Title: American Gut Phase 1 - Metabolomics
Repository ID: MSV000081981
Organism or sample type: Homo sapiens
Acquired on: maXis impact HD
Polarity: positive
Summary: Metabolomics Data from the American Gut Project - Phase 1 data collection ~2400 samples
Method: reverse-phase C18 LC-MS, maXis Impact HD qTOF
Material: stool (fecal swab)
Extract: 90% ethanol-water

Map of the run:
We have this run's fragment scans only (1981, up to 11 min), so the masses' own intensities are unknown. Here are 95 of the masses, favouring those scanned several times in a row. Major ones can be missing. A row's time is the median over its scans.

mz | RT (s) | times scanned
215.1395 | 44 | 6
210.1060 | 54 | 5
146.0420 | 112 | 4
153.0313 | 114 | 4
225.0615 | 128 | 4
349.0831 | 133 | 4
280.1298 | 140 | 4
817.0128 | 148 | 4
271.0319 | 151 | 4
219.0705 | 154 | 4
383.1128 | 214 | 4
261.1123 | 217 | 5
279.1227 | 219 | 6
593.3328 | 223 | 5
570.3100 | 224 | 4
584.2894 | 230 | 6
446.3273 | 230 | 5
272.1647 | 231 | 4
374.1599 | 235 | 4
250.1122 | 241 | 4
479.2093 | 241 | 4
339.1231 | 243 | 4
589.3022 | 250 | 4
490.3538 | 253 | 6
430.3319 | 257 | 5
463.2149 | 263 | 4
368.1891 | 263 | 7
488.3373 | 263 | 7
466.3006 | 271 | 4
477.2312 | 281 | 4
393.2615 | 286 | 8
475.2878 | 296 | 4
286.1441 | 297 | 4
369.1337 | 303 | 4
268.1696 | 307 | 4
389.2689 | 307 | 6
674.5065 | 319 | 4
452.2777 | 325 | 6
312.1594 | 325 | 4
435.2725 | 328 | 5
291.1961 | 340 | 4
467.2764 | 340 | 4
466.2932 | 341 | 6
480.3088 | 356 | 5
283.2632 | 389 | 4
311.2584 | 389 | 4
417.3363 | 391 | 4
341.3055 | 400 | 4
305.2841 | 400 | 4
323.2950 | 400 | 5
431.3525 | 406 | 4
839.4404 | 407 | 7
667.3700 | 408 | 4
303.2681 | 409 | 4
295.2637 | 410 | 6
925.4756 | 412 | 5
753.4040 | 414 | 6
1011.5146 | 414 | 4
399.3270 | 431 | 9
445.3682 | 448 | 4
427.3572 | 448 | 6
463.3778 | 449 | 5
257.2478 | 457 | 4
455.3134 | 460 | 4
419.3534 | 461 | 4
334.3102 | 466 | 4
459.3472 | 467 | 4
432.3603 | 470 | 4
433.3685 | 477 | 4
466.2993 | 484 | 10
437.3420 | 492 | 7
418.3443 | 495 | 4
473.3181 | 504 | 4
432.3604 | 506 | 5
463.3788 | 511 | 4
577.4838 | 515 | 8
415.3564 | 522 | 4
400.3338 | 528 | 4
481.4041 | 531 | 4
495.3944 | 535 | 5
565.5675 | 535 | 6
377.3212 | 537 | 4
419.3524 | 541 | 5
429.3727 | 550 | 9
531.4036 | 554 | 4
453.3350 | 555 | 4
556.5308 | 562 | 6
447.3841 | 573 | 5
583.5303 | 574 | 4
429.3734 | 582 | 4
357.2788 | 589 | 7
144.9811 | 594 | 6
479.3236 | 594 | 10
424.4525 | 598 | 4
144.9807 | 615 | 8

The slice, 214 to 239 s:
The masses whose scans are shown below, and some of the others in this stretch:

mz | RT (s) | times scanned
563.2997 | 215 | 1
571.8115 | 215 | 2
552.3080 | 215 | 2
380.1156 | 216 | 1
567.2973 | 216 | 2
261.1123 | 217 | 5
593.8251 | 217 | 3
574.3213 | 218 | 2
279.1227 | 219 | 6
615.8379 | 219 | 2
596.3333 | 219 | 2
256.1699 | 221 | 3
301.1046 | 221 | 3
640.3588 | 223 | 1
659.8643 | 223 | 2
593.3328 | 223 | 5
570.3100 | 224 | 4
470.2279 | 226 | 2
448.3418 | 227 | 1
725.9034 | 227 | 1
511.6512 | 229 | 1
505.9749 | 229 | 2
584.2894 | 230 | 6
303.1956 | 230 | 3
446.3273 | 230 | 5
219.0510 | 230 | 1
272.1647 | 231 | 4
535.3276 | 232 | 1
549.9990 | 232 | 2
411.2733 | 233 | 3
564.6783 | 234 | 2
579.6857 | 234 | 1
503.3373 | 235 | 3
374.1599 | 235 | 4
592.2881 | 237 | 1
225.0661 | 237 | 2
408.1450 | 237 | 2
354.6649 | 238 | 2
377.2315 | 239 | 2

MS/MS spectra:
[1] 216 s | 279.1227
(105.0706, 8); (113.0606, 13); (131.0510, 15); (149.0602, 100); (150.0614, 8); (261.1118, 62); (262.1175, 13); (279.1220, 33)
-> Ion C15H19O5+, likely [M+H]+ of C15H18O5; structure open.
Structure candidates for C15H18O5 [M+H]+, most likely first: 0.15 CC(CC(=O)CC(C)c1ccc(C(=O)O)cc1)C(=O)O (in silico); 0.85 something else
Peaks: m/z 105.0706 C8H9+; m/z 113.0606 C6H9O2+; m/z 149.0602 C9H9O2+; m/z 261.1118 C15H17O4+ loss of H2O; m/z 279.1220 C15H19O5+ (precursor)

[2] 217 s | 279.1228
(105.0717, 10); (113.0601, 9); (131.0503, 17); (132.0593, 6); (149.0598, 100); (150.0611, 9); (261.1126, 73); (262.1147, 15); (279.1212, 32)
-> Ion C15H19O5+, likely [M+H]+ of C15H18O5; structure open.
Structure candidates for C15H18O5 [M+H]+, most likely first: 0.15 CC(CC(=O)CC(C)c1ccc(C(=O)O)cc1)C(=O)O (in silico); 0.85 something else
Peaks: m/z 113.0601 C6H9O2+; m/z 131.0503 C9H7O+; m/z 149.0598 C9H9O2+; m/z 261.1126 C15H17O4+ loss of H2O; m/z 279.1212 C15H19O5+ (precursor)

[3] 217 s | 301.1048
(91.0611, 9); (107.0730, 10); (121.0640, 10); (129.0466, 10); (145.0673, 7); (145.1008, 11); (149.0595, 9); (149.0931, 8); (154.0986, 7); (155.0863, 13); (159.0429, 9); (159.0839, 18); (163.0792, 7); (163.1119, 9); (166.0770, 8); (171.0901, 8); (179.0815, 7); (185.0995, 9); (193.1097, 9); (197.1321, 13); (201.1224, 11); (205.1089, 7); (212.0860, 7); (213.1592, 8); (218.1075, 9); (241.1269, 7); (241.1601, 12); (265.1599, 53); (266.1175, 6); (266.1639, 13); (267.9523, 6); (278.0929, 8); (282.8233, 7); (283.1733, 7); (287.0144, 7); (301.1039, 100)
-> Comes out with scan 1, and together they fit one molecule, C15H18O5, as [M+H]+ there and [M+Na]+ here. So this ion is probably C15H18NaO5+.

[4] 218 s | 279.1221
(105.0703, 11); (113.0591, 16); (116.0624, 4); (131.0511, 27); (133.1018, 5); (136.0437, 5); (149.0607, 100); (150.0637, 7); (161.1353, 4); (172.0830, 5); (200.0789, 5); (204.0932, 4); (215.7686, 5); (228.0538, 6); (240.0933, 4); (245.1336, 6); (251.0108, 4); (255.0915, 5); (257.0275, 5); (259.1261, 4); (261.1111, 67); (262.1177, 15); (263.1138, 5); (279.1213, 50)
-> Best ion formula, uncertain: C15H19O5+. A better scan would help confirm this.
Peaks: m/z 105.0703 C8H9+; m/z 113.0591 C6H9O2+; m/z 133.1018 C10H13+; m/z 149.0607 C9H9O2+; m/z 261.1111 C15H17O4+ loss of H2O; m/z 279.1213 C15H19O5+ (precursor)

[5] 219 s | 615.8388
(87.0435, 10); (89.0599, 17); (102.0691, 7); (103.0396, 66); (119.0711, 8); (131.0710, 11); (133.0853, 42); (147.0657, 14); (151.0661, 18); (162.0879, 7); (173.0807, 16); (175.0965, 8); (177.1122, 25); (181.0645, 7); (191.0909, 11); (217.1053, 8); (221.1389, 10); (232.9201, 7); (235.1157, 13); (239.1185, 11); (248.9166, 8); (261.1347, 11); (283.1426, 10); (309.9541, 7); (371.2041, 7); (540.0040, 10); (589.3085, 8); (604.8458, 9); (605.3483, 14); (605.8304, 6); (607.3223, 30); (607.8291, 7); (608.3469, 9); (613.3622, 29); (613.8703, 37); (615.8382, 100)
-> Fragments with one fitting formula: 131.0710 C6H11O3+, 119.0711 C5H11O3+, 103.0396 C4H7O3+, 89.0599 C4H9O2+, 87.0435 C4H7O2+. Commonly read as 89.0599 (polyethylene glycol unit), though other structures fit.

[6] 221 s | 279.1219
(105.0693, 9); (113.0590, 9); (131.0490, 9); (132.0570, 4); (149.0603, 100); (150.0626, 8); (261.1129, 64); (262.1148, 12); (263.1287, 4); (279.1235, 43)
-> The ion is C15H19O5+.
Peaks: m/z 105.0693 C8H9+; m/z 113.0590 C6H9O2+; m/z 131.0490 C9H7O+; m/z 149.0603 C9H9O2+; m/z 261.1129 C15H17O4+ loss of H2O; m/z 279.1235 C15H19O5+ (precursor)

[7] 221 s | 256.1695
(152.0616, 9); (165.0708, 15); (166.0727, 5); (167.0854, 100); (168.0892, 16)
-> The ion is C17H22NO+. Likely class: Benzene and substituted derivatives.
Peaks: m/z 167.0854 C13H11+ loss of C4H11NO

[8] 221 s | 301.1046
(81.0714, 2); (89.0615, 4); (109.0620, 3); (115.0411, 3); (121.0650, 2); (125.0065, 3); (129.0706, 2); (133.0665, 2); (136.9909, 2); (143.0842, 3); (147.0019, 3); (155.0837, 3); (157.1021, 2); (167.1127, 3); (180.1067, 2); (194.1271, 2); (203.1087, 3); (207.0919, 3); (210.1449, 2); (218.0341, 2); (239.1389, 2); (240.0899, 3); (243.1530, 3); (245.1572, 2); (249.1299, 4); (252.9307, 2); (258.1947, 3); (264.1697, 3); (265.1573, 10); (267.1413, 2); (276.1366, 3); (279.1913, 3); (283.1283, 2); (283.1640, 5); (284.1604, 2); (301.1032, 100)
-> Elutes with scan 1, and the two masses fit one molecule, C15H18O5, as [M+H]+ there and [M+Na]+ here. That would make the ion C15H18NaO5+.

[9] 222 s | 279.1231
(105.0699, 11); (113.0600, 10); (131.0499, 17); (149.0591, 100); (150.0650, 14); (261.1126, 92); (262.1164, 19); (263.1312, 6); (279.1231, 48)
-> Ion C15H19O5+, likely [M+H]+ of C15H18O5; structure open.
Structure candidates for C15H18O5 [M+H]+, most likely first: 0.15 CC(CC(=O)CC(C)c1ccc(C(=O)O)cc1)C(=O)O (in silico); 0.85 something else
Peaks: m/z 105.0699 C8H9+; m/z 113.0600 C6H9O2+; m/z 131.0499 C9H7O+; m/z 149.0591 C9H9O2+; m/z 261.1126 C15H17O4+ loss of H2O; m/z 279.1231 C15H19O5+ (precursor)

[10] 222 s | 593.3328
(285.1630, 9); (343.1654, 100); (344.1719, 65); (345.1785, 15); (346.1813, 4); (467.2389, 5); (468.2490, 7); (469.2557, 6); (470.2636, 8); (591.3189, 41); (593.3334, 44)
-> Ion C33H45N4O6+, likely [M+H]+ of C33H44N4O6; structure open. Likely class: Tetrapyrroles and derivatives.
Structure candidates for C33H44N4O6 [M+H]+, most likely first: 0.12 CCC1=C(C)C(=O)NC1CC1=NC(=Cc2[nH]c(CC3NC(=O)C(CC)C3C)c(C)c2CCC(=O)O)C(CCC(=O)O)=C1C (in silico); 0.04 CCC=C(C)C(Cc1[nH]c(C=C2N=C(CC3NC(=O)C(C)=C3CC)C(C)=C2CCC(=O)O)c(CCC(=O)O)c1C)NC=O; 0.84 something else
Peaks: m/z 285.1630 C22H21+; m/z 343.1654 C19H23N2O4+; m/z 344.1719 C19H24N2O4+•; m/z 345.1785 C14H25N4O6+; m/z 468.2490 C26H34N3O5+; m/z 470.2636 C26H36N3O5+; m/z 593.3334 C33H45N4O6+ (precursor)

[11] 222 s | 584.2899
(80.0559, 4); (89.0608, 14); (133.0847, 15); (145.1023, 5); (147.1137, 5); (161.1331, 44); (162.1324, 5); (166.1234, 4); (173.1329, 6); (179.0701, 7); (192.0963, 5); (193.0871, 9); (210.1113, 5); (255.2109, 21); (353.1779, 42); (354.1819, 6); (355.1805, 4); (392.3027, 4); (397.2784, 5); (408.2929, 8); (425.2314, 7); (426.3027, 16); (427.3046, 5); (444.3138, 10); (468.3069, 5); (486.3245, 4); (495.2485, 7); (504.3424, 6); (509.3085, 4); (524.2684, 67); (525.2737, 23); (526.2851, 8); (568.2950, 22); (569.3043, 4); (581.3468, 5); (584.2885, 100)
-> Losses from the precursor: C2H4O2 to 524.2684. Fragments with one fitting formula: 173.1329 C13H17+, 166.1234 C10H16NO+, 161.1331 C12H17+, 145.1023 C11H13+, 89.0608 C4H9O2+. Commonly read as 89.0608 (polyethylene glycol unit), though other structures fit.

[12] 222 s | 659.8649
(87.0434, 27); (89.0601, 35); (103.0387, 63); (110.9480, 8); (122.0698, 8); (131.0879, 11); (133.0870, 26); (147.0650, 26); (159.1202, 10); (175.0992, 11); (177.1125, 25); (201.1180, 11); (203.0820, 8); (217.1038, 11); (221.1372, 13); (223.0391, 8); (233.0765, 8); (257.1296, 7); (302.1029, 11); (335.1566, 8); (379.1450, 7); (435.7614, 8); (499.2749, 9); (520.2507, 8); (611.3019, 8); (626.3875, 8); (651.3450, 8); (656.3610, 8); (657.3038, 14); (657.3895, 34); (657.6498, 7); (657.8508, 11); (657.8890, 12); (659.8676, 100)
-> Fragments with one fitting formula: 133.0870 C6H13O3+, 103.0387 C4H7O3+, 89.0601 C4H9O2+, 87.0434 C4H7O2+. Commonly read as 133.0870 (polyethylene glycol unit), 89.0601 (polyethylene glycol unit), though other structures fit.

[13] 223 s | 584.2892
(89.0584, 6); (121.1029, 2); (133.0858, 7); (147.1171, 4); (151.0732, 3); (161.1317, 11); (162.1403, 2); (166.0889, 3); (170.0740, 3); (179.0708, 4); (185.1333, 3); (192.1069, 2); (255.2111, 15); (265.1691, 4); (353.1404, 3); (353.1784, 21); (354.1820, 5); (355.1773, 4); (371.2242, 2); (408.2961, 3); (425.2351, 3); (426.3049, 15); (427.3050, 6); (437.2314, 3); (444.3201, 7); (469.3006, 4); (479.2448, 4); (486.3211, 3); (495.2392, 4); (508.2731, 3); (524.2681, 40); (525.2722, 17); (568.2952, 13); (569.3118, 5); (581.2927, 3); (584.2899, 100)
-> Losses from the precursor: C2H4O2 to 524.2681. Fragments with one fitting formula: 147.1171 C11H15+.

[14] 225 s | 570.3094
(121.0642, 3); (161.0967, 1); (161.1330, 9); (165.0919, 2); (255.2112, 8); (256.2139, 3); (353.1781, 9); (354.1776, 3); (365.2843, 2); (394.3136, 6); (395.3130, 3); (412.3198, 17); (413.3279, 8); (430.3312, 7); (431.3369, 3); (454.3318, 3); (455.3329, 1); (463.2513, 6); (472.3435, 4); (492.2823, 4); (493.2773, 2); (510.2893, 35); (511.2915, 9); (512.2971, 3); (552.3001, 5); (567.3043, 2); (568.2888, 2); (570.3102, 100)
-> Ion C29H48NO8S+, likely [M+H]+ of C29H47NO8S; structure open. Likely class: Steroids and steroid derivatives.
Peaks: m/z 121.0642 C8H9O+; m/z 161.0967 C11H13O+; m/z 161.1330 C12H17+; m/z 165.0919 C10H13O2+; m/z 255.2112 C19H27+; m/z 353.1781 C19H29O4S+; m/z 365.2843 C26H37O+; m/z 394.3136 C24H44NOS+; m/z 412.3198 C27H42NO2+; m/z 413.3279 C24H45O5+; m/z 430.3312 C27H44NO3+; m/z 463.2513 C26H39O5S+; m/z 472.3435 C29H46NO4+ loss of H2O4S; m/z 493.2773 C27H41O8+ loss of C2H7NS; m/z 510.2893 C27H44NO6S+ loss of C2H4O2; m/z 552.3001 C29H46NO7S+ loss of H2O; m/z 570.3102 C29H48NO8S+ (precursor)

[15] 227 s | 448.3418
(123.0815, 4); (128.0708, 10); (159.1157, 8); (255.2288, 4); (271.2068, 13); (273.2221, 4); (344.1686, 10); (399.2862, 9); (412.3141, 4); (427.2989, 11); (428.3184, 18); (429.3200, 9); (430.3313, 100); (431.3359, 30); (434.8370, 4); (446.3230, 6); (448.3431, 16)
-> The ion is C27H46NO4+. Likely class: Steroids and steroid derivatives.
Peaks: m/z 123.0815 C8H11O+; m/z 128.0708 C6H10NO2+; m/z 271.2068 C19H27O+; m/z 273.2221 C19H29O+; m/z 430.3313 C27H44NO3+ loss of H2O; m/z 448.3431 C27H46NO4+ (precursor)

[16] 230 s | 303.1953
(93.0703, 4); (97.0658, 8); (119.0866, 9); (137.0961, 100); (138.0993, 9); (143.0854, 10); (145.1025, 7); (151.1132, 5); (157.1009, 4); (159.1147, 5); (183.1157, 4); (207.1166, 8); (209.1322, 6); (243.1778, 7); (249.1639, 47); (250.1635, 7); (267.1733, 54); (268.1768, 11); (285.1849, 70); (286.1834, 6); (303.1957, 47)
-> The ion is C19H27O3+.
Peaks: m/z 93.0703 C7H9+; m/z 97.0658 C6H9O+; m/z 119.0866 C9H11+; m/z 137.0961 C9H13O+; m/z 143.0854 C11H11+; m/z 157.1009 C12H13+; m/z 207.1166 C16H15+; m/z 209.1322 C16H17+; m/z 249.1639 C19H21+ loss of 3 H2O; m/z 267.1733 C19H23O+ loss of 2 H2O; m/z 285.1849 C19H25O2+ loss of H2O; m/z 303.1957 C19H27O3+ (precursor)

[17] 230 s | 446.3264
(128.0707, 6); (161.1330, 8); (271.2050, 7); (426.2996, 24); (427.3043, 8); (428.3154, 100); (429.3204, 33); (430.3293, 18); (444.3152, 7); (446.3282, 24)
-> The ion is C27H44NO4+. Likely class: Steroids and steroid derivatives.
Peaks: m/z 128.0707 C6H10NO2+; m/z 161.1330 C12H17+; m/z 271.2050 C19H27O+; m/z 428.3154 C27H42NO3+ loss of H2O; m/z 446.3282 C27H44NO4+ (precursor)

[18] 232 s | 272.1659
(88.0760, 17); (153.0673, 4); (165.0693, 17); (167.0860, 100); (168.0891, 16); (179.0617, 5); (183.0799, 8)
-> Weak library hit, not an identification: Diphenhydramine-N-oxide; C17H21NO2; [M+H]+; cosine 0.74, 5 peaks. Formula candidates: C17H22NO2+ 0.38. Fragments with one fitting formula: 88.0760 C4H10NO+.

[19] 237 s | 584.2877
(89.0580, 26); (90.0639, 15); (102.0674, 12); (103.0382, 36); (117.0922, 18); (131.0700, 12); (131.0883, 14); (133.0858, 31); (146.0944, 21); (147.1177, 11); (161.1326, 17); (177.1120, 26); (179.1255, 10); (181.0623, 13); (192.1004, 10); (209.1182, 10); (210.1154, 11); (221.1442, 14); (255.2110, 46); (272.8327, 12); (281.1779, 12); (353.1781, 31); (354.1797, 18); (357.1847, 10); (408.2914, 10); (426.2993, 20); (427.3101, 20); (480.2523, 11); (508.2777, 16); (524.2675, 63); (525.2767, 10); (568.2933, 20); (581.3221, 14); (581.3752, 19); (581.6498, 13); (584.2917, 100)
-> Losses from the precursor: C2H4O2 to 524.2675. Fragments with one fitting formula: 161.1326 C12H17+, 147.1177 C11H15+, 103.0382 C4H7O3+.

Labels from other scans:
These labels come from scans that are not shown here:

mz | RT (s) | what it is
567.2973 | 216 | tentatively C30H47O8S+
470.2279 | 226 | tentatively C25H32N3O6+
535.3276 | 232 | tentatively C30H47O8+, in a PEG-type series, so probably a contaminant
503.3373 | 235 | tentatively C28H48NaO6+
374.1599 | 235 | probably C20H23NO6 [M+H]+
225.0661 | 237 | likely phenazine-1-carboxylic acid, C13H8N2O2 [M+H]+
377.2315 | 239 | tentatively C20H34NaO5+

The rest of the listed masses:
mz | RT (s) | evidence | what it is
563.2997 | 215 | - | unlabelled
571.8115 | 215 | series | likely a PEG-type polymer or detergent, in a series with steps of C2H4O
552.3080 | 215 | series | likely a PEG-type polymer or detergent, in a series with steps of C2H4O
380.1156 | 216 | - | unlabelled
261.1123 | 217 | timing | probably [M+H-H2O]+ of the molecule that gives 279.1227 (C15H18O5)
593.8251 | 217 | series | likely a PEG-type polymer or detergent, in a series with steps of C2H4O
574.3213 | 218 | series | likely a PEG-type polymer or detergent, in a series with steps of C2H4O
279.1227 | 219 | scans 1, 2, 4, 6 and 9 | probably C15H18O5 [M+H]+
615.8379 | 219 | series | likely a PEG-type polymer or detergent, in a series with steps of C2H4O
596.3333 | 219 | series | likely a PEG-type polymer or detergent, in a series with steps of C2H4O
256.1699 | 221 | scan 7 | C17H22NO+
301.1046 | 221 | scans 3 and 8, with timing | probably [M+Na]+ of the molecule that gives 279.1227 (C15H18O5)
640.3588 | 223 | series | likely a PEG-type polymer or detergent, in a series with steps of C2H4O
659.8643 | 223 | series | likely a PEG-type polymer or detergent, in a series with steps of C2H4O
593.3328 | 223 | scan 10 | probably C33H44N4O6 [M+H]+
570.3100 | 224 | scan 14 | probably C29H47NO8S [M+H]+
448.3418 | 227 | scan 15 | C27H46NO4+
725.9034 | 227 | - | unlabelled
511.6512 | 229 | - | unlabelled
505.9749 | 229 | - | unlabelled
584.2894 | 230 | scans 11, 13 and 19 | unlabelled
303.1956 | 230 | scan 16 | C19H27O3+
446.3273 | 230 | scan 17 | C27H44NO4+
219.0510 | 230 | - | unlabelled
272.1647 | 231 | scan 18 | unlabelled
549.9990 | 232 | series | likely a PEG-type polymer or detergent, in a series with steps of C2H4O
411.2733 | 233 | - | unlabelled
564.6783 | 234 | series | likely a PEG-type polymer or detergent, in a series with steps of C2H4O
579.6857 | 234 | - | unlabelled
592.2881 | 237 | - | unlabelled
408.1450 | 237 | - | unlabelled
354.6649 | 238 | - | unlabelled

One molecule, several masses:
- At 219 s, 3 masses probably come from one molecule, C15H18O5: 279.1227 [M+H]+, 301.1046 [M+Na]+ and 261.1123 [M+H-H2O]+.